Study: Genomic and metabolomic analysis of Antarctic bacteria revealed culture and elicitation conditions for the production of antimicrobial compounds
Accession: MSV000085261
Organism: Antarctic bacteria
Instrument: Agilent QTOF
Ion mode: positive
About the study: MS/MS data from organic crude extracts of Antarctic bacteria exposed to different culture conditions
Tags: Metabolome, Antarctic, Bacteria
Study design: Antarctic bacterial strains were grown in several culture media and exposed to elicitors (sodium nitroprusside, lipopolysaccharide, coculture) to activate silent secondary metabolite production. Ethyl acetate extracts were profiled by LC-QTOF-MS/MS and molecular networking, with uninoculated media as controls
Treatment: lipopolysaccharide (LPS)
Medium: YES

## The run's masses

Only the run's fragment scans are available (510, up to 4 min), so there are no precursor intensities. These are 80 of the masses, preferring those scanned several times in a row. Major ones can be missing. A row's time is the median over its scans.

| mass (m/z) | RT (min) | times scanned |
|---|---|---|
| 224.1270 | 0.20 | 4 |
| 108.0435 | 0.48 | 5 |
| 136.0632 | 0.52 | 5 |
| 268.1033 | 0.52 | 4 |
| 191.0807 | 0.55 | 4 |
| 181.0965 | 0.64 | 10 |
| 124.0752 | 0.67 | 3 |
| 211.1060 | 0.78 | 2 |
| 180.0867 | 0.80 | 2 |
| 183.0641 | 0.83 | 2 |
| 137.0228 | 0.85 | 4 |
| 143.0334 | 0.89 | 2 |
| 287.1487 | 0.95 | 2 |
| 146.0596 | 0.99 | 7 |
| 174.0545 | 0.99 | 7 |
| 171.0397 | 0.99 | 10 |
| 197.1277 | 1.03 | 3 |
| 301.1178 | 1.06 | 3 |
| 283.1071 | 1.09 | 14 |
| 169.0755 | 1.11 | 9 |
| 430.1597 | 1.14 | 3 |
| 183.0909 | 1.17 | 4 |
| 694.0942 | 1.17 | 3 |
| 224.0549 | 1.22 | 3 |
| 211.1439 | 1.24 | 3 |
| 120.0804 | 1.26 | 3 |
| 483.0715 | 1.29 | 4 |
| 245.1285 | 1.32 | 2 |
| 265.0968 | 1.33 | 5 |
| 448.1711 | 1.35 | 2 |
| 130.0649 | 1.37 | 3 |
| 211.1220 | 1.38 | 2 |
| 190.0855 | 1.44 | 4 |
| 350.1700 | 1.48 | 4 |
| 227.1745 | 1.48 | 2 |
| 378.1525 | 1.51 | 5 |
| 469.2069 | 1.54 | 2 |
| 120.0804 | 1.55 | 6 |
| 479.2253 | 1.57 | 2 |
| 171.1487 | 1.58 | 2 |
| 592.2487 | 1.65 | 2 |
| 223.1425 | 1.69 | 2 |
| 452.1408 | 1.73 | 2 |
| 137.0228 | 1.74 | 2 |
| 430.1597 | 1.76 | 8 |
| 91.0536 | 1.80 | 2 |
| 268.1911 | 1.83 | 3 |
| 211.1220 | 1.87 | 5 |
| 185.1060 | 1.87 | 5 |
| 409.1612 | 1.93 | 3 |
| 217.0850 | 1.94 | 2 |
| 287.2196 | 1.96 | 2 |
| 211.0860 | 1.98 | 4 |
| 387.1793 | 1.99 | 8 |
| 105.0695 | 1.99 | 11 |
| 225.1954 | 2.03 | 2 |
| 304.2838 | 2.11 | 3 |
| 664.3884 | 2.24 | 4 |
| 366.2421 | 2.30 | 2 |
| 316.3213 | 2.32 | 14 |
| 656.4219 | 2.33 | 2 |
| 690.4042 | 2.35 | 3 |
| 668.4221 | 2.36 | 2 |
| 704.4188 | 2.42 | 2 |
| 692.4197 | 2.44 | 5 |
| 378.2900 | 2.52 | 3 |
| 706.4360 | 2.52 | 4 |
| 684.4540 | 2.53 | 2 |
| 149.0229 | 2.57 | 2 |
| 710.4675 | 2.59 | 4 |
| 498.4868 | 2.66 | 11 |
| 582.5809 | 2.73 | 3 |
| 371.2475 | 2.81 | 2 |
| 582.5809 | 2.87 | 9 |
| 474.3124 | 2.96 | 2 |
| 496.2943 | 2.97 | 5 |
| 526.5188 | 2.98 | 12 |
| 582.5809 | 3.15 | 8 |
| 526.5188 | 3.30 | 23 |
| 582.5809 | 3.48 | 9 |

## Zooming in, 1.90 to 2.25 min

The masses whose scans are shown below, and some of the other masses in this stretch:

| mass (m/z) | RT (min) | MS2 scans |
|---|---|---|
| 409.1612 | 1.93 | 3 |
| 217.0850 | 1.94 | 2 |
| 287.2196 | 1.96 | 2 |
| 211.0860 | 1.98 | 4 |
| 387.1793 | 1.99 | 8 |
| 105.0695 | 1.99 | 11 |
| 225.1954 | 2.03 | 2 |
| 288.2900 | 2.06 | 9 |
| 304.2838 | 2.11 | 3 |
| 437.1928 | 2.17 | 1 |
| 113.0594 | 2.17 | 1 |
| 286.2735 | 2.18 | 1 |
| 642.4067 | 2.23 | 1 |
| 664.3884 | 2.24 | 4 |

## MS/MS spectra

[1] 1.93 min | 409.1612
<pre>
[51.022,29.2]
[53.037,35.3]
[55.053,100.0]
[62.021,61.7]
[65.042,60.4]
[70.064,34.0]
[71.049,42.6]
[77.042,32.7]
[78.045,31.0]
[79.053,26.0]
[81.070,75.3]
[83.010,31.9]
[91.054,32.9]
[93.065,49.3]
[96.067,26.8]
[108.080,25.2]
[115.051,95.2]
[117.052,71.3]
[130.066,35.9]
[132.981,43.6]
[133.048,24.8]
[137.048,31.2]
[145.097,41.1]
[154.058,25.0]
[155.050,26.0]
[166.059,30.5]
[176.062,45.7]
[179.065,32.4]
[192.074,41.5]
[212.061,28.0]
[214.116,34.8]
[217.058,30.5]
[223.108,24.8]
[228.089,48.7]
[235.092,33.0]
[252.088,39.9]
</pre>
Low-mass fragments fit 91.054 C7H7+, 81.070 C6H9+, 70.064 C4H8N+, 55.053 C4H7+.

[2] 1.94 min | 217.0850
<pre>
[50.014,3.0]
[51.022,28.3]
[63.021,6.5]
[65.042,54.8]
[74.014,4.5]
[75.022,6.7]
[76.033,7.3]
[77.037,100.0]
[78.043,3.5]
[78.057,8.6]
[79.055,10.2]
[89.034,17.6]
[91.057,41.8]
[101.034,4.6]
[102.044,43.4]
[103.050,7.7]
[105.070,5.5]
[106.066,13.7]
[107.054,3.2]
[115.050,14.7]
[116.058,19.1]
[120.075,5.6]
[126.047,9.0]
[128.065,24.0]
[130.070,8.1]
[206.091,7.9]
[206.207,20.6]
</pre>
Ion formula probably C13H13O3+. Much of the strong signal is not assigned to this ion.

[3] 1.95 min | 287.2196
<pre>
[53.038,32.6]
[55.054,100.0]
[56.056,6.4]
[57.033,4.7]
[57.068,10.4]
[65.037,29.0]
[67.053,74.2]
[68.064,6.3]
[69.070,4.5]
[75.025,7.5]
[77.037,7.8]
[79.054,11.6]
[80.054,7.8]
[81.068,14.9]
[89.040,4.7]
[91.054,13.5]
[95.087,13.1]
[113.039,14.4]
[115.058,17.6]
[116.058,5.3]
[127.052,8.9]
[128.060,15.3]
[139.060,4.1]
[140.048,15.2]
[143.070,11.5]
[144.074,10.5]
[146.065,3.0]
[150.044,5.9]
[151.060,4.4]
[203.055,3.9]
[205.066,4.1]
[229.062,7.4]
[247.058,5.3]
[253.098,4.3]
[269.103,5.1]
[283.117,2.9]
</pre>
Ion formula probably C16H31O4+.
Peak formulas, by exact mass: 143.070 = C7H11O3+ | 91.054 = C7H7+ | 89.040 = C7H5+ | 79.054 = C6H7+ | 77.037 = C6H5+ | 69.070 = C5H9+ | 67.053 = C5H7+ | 65.037 = C5H5+ | 57.033 = C3H5O+ | 55.054 = C4H7+ | 53.038 = C4H5+

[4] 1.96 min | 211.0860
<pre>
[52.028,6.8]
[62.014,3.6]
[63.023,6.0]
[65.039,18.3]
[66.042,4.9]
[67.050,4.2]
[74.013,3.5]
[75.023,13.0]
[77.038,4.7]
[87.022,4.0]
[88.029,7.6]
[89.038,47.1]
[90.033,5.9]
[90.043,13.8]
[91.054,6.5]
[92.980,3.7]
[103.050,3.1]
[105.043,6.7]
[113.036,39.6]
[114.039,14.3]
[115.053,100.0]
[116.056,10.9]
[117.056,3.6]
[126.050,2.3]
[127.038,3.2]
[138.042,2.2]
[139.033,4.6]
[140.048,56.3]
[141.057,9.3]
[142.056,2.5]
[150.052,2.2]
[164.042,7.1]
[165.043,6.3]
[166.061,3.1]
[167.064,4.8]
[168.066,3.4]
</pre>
Ion C13H11N2O+, likely [M+H]+ of C13H10N2O; structure open.
Peak formulas, by exact mass: 140.048 = C10H6N+ loss of C3H5NO | 115.053 = C9H7+ loss of C4H4N2O | 105.043 = C6H5N2+ | 91.054 = C7H7+ | 90.033 = C6H4N+ | 89.038 = C7H5+ | 77.038 = C6H5+ | 65.039 = C5H5+ | 63.023 = C5H3+

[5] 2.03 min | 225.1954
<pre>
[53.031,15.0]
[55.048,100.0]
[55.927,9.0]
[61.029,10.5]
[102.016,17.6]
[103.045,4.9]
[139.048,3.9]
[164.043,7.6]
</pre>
Ion formula C13H25N2O+; adduct and structure open. A better scan would help confirm this. Much of the strong signal is not assigned to this ion.

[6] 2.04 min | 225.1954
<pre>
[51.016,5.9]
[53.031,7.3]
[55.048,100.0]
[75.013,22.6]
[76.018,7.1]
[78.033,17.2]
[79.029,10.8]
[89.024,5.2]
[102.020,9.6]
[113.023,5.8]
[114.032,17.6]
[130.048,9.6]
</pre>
Ion formula probably C13H25N2O+. A better scan would help confirm this. Much of the strong signal is not assigned to this ion.

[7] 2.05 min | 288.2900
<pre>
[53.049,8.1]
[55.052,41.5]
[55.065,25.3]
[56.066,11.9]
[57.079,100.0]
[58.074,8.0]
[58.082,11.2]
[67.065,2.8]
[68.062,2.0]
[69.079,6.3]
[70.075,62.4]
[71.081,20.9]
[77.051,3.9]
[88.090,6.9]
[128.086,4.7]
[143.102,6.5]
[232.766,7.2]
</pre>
Ion formula C17H38NO2+; adduct and structure open. A better scan would help confirm this. Much of the strong signal is not assigned to this ion.

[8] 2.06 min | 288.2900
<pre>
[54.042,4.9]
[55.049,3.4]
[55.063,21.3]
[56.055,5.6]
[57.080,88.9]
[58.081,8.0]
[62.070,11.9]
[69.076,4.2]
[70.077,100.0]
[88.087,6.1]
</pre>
Ion formula C17H38NO2+; adduct and structure open. A better scan would help confirm this. Much of the strong signal is not assigned to this ion.

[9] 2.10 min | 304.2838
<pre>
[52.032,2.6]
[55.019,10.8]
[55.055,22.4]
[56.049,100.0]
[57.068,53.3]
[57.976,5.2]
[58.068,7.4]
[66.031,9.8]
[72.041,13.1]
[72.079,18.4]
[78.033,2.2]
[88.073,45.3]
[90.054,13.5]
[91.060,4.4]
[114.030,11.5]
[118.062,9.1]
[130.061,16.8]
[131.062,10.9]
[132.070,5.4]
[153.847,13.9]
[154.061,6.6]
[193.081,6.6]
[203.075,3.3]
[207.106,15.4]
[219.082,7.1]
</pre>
Ion formula probably C17H38NO3+. A better scan would help confirm this.
Peak formulas, by exact mass: 90.054 = C3H8NO2+ | 57.068 = C4H9+ | 56.049 = C3H6N+ | 55.055 = C4H7+ | 55.019 = C3H3O+

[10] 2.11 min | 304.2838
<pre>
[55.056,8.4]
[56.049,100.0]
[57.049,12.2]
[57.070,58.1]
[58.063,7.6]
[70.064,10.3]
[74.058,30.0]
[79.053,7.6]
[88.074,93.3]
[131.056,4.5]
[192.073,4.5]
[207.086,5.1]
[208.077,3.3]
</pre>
Ion C17H38NO3+, likely [M+H]+ of C17H37NO3; structure open.
Possible structures for C17H37NO3 [M+H]+ (probability): N,N-bis(2-hydroxyethyl)tridecan-1-amine oxide, CCCCCCCCCCCCC[N+]([O-])(CCO)CCO: 12% | CCCCCCCCCCCC[N+]([O-])(CCO)CCCO (in silico): 3% | other: 85%
Peak formulas, by exact mass: 88.074 = C4H10NO+ | 79.053 = C6H7+ | 70.064 = C4H8N+ | 58.063 = C3H8N+ | 57.070 = C4H9+ | 56.049 = C3H6N+ | 55.056 = C4H7+

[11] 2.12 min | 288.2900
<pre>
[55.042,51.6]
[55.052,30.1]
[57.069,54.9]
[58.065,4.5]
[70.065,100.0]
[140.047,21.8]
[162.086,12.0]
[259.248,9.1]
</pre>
Ion formula probably C17H38NO2+.
Possible structures for C17H34O2 [M+NH4]+ (probability): Isopropyl myristate, CCCCCCCCCCCCCC(=O)OC(C)C: 14% | Ethyl pentadecanoate, CCCCCCCCCCCCCCC(=O)OCC: 5% | Nonyl octanoate, CCCCCCCCCOC(=O)CCCCCCC: 4% | other: 77%
Peak formulas, by exact mass: 70.065 = C4H8N+ | 58.065 = C3H8N+ | 57.069 = C4H9+

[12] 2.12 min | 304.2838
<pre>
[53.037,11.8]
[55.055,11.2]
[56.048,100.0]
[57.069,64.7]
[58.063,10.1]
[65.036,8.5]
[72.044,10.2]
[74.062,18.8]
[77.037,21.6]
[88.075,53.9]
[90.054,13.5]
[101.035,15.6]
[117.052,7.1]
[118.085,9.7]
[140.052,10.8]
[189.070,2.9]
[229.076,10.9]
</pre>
Ion C17H38NO3+, likely [M+H]+ of C17H37NO3; structure open.
Possible structures for C17H37NO3 [M+H]+ (probability): N,N-bis(2-hydroxyethyl)tridecan-1-amine oxide, CCCCCCCCCCCCC[N+]([O-])(CCO)CCO: 12% | CCCCCCCCCCCC[N+]([O-])(CCO)CCCO (in silico): 3% | other: 85%
Peak formulas, by exact mass: 118.085 = C5H12NO2+ | 90.054 = C3H8NO2+ | 88.075 = C4H10NO+ | 77.037 = C6H5+ | 72.044 = C3H6NO+ | 57.069 = C4H9+ | 56.048 = C3H6N+ | 55.055 = C4H7+ | 53.037 = C4H5+

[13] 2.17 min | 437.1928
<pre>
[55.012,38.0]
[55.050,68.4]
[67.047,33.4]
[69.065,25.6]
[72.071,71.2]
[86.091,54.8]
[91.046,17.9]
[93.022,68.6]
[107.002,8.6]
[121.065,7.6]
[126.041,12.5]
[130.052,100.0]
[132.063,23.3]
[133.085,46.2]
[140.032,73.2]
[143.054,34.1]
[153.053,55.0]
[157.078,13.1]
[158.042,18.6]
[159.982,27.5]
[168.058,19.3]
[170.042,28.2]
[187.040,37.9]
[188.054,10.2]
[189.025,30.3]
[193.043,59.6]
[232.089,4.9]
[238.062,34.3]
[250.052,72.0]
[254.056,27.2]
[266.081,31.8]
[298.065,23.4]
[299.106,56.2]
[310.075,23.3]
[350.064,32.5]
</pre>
Ion formula probably C24H30NaO6+. A better scan would help confirm this. Much of the strong signal is not assigned to this ion.

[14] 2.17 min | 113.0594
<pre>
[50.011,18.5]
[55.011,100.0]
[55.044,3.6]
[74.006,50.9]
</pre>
Ion formula probably C6H9O2+. A better scan would help confirm this. Much of the strong signal is not assigned to this ion.

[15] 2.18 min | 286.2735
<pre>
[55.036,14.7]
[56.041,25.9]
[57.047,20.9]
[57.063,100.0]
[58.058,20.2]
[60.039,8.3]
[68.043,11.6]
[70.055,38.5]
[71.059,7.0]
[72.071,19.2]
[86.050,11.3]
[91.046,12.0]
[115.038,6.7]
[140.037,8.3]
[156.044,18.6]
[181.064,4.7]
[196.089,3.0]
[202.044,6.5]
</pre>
Ion formula probably C17H36NO2+. Much of the strong signal is not assigned to this ion.

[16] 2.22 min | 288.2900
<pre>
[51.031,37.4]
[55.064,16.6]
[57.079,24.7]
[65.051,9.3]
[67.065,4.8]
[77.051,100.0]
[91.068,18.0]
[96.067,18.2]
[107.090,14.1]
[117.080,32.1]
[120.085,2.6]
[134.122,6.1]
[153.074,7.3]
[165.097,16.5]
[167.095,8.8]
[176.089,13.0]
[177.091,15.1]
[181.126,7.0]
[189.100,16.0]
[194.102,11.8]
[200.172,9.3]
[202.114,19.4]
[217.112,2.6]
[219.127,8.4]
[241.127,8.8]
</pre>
Ion formula probably C17H38NO2+. A better scan would help confirm this. Much of the strong signal is not assigned to this ion.

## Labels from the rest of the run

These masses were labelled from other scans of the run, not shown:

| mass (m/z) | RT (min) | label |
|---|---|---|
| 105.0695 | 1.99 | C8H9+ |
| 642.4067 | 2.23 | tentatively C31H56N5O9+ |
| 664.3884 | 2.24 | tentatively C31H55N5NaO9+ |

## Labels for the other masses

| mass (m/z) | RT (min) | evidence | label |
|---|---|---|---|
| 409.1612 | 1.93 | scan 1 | not assigned |
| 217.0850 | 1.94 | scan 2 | tentatively C13H13O3+ (the spectrum may be mixed) |
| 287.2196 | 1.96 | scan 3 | tentatively C16H31O4+ |
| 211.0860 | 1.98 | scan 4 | probably C13H10N2O [M+H]+ |
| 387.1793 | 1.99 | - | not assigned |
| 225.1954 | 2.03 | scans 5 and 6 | probably C13H25N2O+ (the spectrum may be mixed) |
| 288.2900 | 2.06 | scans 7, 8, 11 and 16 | probably C17H38NO2+ (the spectrum may be mixed) |
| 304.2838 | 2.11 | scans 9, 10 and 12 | probably C17H37NO3 [M+H]+ |
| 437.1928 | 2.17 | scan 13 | tentatively C24H30NaO6+ (the spectrum may be mixed) |
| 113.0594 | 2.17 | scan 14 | tentatively C6H9O2+ (the spectrum may be mixed) |
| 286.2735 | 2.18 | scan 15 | tentatively C17H36NO2+ (the spectrum may be mixed) |